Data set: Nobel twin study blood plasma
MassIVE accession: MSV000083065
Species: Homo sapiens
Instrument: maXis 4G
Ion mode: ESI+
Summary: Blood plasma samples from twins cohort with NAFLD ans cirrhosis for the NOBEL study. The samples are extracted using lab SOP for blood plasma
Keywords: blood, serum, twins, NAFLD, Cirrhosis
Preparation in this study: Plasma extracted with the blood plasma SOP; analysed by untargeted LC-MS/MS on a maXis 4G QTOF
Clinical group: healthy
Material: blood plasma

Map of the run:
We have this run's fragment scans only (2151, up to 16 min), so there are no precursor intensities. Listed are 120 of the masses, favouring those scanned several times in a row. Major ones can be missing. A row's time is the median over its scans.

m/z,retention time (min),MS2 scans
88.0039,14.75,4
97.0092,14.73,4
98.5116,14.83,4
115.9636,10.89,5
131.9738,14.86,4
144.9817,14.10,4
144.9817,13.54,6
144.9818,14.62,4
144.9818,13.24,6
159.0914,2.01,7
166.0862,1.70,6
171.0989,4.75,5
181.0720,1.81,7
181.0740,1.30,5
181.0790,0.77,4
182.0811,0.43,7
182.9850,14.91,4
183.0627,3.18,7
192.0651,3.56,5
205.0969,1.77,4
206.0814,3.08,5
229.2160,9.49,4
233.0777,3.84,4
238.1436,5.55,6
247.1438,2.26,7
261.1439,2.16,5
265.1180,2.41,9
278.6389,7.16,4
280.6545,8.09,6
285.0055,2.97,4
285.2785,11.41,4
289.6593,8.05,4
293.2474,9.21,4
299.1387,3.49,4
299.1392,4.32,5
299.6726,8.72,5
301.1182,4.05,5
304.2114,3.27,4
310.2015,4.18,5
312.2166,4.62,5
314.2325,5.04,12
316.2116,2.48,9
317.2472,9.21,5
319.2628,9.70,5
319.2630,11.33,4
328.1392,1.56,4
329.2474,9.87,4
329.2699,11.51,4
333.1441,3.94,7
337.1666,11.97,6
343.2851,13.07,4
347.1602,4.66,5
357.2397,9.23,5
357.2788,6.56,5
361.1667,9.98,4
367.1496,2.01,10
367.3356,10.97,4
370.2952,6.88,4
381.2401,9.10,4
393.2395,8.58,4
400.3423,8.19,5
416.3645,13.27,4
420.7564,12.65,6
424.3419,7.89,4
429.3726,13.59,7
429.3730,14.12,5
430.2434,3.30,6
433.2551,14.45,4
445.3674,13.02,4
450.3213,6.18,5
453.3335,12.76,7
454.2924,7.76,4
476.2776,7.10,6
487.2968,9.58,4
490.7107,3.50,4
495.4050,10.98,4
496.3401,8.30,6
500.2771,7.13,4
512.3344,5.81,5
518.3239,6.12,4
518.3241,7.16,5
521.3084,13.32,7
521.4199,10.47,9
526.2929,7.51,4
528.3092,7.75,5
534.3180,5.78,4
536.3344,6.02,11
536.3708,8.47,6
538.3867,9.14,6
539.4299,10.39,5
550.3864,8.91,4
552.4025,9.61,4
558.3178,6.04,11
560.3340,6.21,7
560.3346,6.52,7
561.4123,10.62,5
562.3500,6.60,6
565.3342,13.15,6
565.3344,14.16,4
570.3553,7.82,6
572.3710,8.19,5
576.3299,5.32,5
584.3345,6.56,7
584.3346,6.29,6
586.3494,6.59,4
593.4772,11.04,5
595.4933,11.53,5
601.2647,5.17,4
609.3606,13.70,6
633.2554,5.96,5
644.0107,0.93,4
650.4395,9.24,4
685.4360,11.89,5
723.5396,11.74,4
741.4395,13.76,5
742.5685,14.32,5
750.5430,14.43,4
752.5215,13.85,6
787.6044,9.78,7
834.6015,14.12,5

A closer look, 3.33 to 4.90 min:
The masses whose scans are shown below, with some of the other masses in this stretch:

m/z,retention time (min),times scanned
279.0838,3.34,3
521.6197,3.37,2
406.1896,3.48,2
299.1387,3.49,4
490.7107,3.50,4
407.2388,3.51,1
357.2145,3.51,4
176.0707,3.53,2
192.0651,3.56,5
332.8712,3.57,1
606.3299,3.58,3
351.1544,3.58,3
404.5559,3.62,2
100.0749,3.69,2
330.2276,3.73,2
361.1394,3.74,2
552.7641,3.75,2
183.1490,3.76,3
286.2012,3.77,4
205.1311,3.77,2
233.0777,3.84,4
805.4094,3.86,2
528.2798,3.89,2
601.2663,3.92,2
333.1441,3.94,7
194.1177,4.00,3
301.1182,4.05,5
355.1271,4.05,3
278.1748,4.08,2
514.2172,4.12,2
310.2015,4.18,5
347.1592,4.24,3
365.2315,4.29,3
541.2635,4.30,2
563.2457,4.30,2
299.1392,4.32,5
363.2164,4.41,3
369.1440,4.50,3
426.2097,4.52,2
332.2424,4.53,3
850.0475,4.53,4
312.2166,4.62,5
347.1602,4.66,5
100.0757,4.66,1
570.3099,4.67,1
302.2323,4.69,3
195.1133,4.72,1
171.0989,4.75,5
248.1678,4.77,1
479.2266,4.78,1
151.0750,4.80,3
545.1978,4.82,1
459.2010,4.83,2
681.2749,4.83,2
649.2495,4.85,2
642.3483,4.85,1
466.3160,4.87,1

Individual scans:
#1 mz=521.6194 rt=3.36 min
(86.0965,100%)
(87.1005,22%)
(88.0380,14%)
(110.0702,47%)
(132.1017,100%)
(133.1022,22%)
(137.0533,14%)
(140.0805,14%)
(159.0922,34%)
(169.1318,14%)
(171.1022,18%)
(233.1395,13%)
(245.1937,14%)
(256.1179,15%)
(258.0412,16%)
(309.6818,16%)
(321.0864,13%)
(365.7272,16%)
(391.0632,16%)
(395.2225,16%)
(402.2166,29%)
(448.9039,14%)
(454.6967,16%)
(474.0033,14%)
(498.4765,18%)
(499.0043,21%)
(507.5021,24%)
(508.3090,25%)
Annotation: Small ions: 132.1017 C6H14NO2+, 86.0965 C5H12N+.

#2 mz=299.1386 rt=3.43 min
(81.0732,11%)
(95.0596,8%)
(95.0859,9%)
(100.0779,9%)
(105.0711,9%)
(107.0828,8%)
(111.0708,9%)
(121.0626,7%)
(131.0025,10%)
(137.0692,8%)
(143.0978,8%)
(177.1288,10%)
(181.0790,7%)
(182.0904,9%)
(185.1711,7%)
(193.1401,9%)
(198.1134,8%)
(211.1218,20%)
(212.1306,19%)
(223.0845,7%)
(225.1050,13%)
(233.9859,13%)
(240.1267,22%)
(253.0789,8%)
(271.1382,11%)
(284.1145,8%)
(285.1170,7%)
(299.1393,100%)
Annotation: Tentative composition C17H19N2O3+.

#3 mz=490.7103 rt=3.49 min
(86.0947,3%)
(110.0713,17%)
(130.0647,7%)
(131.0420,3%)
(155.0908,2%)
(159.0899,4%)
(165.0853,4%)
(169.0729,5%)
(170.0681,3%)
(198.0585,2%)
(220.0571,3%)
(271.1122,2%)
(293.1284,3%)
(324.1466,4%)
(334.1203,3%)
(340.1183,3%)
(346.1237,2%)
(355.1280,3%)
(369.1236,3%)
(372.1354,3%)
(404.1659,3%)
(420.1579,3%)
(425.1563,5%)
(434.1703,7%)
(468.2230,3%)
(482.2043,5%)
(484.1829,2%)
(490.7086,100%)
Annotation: Small ions: 130.0647 C9H8N+, 110.0713 C5H8N3+.

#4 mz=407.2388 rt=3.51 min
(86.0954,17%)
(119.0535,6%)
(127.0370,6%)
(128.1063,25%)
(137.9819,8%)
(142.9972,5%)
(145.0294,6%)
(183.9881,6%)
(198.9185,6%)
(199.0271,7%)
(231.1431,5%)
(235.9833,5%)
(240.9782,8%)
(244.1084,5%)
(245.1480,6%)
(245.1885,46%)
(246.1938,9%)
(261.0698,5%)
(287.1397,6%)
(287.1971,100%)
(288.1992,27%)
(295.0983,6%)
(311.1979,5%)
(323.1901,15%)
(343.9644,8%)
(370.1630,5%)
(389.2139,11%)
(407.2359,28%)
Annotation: Small ions: 142.9972 C5H3O5+, 128.1063 C7H14NO+.

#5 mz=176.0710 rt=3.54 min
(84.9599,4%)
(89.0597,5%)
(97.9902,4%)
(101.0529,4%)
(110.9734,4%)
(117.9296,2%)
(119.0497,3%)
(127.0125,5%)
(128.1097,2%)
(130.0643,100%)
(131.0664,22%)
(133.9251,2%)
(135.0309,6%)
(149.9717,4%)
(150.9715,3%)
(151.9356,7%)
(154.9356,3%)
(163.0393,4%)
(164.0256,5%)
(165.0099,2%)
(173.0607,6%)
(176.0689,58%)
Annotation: C10H10NO2+; most likely C10H9NO2 as [M+H]+. No structure assigned. A better scan would help confirm this.
Ranked candidates for C10H9NO2 [M+H]+: Indole-3-acetic acid, O=C(O)Cc1c[nH]c2ccccc12 (23%) | 3,4-dihydroisoquinoline-3-carboxylic acid, O=C(O)C1Cc2ccccc2C=N1 (3%) | not listed (74%)
Peak assignments: 130.0643: C9H8N+ (loss of CH2O2) | 176.0689: C10H10NO2+ (precursor)

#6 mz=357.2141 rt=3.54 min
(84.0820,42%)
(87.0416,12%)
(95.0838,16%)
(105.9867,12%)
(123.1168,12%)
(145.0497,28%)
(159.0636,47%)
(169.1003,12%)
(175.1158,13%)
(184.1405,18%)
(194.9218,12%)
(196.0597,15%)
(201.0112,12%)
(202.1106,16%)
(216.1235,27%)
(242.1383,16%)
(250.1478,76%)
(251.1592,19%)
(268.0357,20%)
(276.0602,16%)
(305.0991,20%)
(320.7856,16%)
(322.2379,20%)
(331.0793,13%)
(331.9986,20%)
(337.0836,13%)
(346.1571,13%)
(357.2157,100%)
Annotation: Small ions: 123.1168 C9H15+.

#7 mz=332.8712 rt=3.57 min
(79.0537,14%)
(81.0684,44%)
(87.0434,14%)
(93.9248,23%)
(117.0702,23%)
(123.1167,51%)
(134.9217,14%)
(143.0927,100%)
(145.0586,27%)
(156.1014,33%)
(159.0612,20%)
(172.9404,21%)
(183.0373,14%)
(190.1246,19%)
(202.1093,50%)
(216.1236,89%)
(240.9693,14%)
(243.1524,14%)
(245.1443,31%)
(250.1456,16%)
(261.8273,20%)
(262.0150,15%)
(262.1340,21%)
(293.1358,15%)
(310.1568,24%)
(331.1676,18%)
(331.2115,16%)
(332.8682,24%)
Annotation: Tentative composition C12H4BrClKO2+. Much of the strong signal is not assigned to this ion.

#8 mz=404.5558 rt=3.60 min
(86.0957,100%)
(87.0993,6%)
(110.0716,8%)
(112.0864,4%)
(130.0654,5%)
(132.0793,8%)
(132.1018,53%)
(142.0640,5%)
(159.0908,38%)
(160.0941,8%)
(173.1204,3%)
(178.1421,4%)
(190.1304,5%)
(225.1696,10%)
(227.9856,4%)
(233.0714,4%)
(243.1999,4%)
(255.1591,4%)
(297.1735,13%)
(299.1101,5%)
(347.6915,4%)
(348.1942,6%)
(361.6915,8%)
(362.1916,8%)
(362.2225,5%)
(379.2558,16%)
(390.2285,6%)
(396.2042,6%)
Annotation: Small ions: 159.0908 C10H11N2+, 132.1018 C6H14NO2+, 86.0957 C5H12N+.

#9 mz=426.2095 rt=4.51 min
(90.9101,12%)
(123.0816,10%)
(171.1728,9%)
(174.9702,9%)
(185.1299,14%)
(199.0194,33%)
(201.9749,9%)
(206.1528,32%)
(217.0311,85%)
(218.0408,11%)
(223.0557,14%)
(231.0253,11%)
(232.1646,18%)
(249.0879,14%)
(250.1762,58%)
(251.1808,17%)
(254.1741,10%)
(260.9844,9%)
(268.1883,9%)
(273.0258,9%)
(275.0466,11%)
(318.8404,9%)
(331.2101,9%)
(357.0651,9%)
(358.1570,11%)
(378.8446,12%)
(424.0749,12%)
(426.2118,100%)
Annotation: Losses from the precursor: C6H8O6 to 250.1762.

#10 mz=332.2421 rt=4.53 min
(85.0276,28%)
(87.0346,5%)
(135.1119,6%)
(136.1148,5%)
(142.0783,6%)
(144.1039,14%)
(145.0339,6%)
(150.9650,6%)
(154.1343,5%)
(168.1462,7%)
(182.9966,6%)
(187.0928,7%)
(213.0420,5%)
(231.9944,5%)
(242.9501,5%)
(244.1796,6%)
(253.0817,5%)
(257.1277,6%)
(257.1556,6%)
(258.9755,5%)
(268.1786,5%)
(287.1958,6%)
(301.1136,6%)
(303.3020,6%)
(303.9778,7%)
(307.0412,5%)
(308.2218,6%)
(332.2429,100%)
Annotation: Ion formula C17H34NO5+; adduct and structure open. A better scan would help confirm this.

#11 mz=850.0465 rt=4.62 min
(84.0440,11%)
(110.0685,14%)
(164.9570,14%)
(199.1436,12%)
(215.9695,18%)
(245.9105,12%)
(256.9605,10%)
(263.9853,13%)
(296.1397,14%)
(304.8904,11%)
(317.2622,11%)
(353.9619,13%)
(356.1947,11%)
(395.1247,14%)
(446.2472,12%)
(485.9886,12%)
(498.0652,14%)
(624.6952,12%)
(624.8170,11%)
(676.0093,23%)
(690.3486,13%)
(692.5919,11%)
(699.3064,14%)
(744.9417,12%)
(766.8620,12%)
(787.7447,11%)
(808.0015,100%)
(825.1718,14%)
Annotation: Small ions: 84.0440 C4H6NO+.

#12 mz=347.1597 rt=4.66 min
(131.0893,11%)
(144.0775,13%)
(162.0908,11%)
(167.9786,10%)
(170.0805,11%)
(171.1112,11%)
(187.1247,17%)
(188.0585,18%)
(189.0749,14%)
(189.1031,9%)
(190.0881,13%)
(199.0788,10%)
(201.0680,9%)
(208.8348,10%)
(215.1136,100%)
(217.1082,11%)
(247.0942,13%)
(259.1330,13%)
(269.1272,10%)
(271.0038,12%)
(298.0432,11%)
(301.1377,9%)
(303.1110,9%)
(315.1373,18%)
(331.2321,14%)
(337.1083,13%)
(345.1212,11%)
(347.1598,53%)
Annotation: Tentative composition C18H23N2O5+. A better scan would help confirm this.

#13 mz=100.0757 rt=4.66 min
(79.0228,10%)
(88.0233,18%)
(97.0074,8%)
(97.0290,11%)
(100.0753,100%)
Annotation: Tentative composition C5H10NO+. Another ion of the same compound would help confirm this.

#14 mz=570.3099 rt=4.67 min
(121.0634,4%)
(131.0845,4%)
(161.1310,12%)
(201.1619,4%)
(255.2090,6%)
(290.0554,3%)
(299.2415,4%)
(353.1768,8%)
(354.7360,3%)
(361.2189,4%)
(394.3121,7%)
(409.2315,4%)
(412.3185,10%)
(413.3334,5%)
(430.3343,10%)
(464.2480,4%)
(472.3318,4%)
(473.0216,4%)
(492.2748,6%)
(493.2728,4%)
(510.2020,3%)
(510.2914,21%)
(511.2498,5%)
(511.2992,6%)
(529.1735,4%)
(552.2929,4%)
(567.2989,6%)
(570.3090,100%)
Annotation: Tentative composition C29H48NO8S+. A better scan would help confirm this.

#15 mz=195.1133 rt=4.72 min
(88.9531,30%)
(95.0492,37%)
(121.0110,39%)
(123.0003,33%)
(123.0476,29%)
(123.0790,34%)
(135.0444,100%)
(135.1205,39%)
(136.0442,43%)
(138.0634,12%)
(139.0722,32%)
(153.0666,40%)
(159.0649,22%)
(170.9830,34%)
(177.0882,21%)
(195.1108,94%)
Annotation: Losses from the precursor: C3H6 to 153.0666. Small ions: 95.0492 C6H7O+.

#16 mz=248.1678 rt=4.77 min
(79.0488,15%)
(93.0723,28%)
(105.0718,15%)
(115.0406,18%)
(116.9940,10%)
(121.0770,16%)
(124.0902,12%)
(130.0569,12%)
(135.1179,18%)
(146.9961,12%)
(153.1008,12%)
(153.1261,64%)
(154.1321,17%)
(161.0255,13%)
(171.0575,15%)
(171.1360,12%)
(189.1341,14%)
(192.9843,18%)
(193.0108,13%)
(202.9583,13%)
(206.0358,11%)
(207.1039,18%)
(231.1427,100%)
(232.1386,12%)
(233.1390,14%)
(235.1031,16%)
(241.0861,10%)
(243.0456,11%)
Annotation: Tentative composition C12H26NO2S+. A better scan would help confirm this. Much of the strong signal is not assigned to this ion.

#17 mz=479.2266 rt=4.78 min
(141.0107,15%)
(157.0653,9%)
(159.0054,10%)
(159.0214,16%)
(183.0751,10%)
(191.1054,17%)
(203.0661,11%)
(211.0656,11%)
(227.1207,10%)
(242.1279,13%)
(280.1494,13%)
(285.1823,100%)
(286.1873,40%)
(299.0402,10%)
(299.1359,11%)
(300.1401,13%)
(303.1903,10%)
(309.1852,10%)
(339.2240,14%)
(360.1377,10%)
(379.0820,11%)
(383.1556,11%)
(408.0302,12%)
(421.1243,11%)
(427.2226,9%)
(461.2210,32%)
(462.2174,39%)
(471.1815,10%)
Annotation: Tentative composition C25H35O9+. A better scan would help confirm this.

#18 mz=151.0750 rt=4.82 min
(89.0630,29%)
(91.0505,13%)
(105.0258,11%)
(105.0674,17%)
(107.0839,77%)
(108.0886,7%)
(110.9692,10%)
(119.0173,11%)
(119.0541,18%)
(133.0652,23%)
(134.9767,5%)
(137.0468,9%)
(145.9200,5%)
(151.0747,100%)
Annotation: C9H11O2+; most likely C9H10O2 as [M+H]+. No structure assigned.

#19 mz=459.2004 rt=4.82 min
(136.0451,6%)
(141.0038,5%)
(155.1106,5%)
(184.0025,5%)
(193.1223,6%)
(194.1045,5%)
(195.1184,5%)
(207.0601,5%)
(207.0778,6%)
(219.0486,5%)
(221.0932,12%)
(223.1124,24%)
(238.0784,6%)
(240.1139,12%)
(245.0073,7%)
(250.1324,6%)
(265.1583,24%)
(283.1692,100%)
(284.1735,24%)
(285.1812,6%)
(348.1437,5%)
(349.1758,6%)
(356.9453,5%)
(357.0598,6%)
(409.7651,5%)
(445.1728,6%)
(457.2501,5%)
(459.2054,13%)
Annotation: Tentative composition C25H31O8+.
Peak assignments: 193.1223: C12H17O2+ | 219.0486: C8H11O7+ | 240.1139: C16H16O2+• | 265.1583: C19H21O+ (loss of C6H10O7) | 283.1692: C19H23O2+ (loss of C6H8O6)

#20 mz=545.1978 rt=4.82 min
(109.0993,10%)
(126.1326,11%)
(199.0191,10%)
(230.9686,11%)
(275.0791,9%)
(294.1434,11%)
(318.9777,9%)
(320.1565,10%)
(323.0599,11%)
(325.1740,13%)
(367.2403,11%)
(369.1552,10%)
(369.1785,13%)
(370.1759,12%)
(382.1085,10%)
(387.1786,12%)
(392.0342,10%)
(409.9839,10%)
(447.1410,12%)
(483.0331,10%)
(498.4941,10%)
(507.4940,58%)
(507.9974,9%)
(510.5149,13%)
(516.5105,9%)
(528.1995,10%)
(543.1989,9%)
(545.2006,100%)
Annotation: Tentative composition C26H34NaO11+. A better scan would help confirm this.

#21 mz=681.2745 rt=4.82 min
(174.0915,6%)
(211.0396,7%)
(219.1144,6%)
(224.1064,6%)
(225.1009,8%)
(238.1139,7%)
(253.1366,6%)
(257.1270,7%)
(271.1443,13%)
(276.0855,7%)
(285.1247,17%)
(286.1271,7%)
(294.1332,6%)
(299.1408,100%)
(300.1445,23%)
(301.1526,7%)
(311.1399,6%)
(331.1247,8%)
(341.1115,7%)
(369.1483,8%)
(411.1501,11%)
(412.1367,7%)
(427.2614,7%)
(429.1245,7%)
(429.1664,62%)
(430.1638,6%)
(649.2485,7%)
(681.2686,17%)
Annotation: [2M+Na]+ of C19H20FNO3; a weak lead is Paroxetine, Fc1ccc(C2CCNCC2COc2ccc3c(c2)OCO3)cc1 or something close to it. Another ion of the same compound would help confirm this.
Peak assignments: 253.1366: C13H20F2NaO+ | 276.0855: C14H14NO5+ | 649.2485: C37H36F2N2NaO5+ (loss of CH4O) | 681.2686: C38H40F2N2NaO6+ (precursor)

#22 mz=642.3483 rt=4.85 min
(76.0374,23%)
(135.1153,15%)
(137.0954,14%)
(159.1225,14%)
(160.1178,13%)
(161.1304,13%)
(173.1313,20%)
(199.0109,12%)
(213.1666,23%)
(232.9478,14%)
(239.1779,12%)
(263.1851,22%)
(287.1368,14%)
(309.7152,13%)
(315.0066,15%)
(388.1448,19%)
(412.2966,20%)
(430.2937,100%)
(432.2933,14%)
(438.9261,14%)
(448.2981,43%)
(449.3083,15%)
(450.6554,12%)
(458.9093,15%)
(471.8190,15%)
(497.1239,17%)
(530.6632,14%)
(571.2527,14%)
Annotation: Tentative composition C32H52NO12+.

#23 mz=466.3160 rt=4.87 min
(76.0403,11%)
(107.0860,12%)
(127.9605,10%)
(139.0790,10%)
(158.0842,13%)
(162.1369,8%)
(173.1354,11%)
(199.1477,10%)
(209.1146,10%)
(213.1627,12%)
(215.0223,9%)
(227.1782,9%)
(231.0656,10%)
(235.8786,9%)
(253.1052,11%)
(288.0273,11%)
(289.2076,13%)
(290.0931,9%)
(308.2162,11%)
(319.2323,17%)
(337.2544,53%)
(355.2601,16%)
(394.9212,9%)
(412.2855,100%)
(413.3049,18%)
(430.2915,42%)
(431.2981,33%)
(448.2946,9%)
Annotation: Ion formula C26H44NO6+; adduct and structure open.

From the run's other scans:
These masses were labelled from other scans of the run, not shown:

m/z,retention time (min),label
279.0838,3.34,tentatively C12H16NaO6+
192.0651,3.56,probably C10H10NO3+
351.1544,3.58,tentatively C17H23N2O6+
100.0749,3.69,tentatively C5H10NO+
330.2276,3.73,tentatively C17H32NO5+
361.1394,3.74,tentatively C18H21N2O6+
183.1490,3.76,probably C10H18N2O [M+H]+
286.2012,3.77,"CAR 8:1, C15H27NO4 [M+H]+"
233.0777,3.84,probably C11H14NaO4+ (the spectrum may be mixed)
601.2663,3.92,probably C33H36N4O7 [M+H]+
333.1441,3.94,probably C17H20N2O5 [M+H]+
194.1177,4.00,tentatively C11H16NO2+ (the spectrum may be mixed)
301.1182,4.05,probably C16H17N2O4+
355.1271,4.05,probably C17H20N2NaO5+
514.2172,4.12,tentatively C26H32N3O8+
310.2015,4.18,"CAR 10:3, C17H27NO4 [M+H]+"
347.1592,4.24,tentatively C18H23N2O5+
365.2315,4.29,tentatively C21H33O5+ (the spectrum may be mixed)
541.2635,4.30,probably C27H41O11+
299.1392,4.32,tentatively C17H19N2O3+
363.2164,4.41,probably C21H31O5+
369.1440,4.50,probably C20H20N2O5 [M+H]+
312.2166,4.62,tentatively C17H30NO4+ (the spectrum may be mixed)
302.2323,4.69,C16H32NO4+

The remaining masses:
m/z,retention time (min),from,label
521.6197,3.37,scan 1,not assigned
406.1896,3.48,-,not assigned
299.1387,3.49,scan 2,tentatively C17H19N2O3+
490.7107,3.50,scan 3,not assigned
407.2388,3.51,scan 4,not assigned
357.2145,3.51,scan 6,not assigned
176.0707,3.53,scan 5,probably C10H9NO2 [M+H]+
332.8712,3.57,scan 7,tentatively C12H4BrClKO2+ (the spectrum may be mixed)
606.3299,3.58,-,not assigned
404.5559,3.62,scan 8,not assigned
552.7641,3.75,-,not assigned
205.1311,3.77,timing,probably [M+Na]+ of the molecule that gives 183.1490 (C10H18N2O)
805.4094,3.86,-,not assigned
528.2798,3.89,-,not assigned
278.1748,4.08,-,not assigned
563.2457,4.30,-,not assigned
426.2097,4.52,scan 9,not assigned
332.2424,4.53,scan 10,probably C17H34NO5+
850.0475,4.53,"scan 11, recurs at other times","not assigned (perhaps background, or a peak's tail)"
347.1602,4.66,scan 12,tentatively C18H23N2O5+
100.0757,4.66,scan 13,tentatively C5H10NO+
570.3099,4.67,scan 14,tentatively C29H48NO8S+
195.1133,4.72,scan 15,not assigned
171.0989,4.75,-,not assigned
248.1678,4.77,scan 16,tentatively C12H26NO2S+ (the spectrum may be mixed)
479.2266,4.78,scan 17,tentatively C25H35O9+
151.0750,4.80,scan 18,probably C9H10O2 [M+H]+
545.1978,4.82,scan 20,tentatively C26H34NaO11+
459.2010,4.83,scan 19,tentatively C25H31O8+
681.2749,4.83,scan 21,"tentatively Paroxetine or an isomer, C19H20FNO3 [2M+Na]+"
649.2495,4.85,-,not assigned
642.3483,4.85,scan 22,tentatively C32H52NO12+
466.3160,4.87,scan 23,probably C26H44NO6+

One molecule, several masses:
- At 3.76 min, 2 masses probably come from one molecule, C10H18N2O: 183.1490 [M+H]+ and 205.1311 [M+Na]+.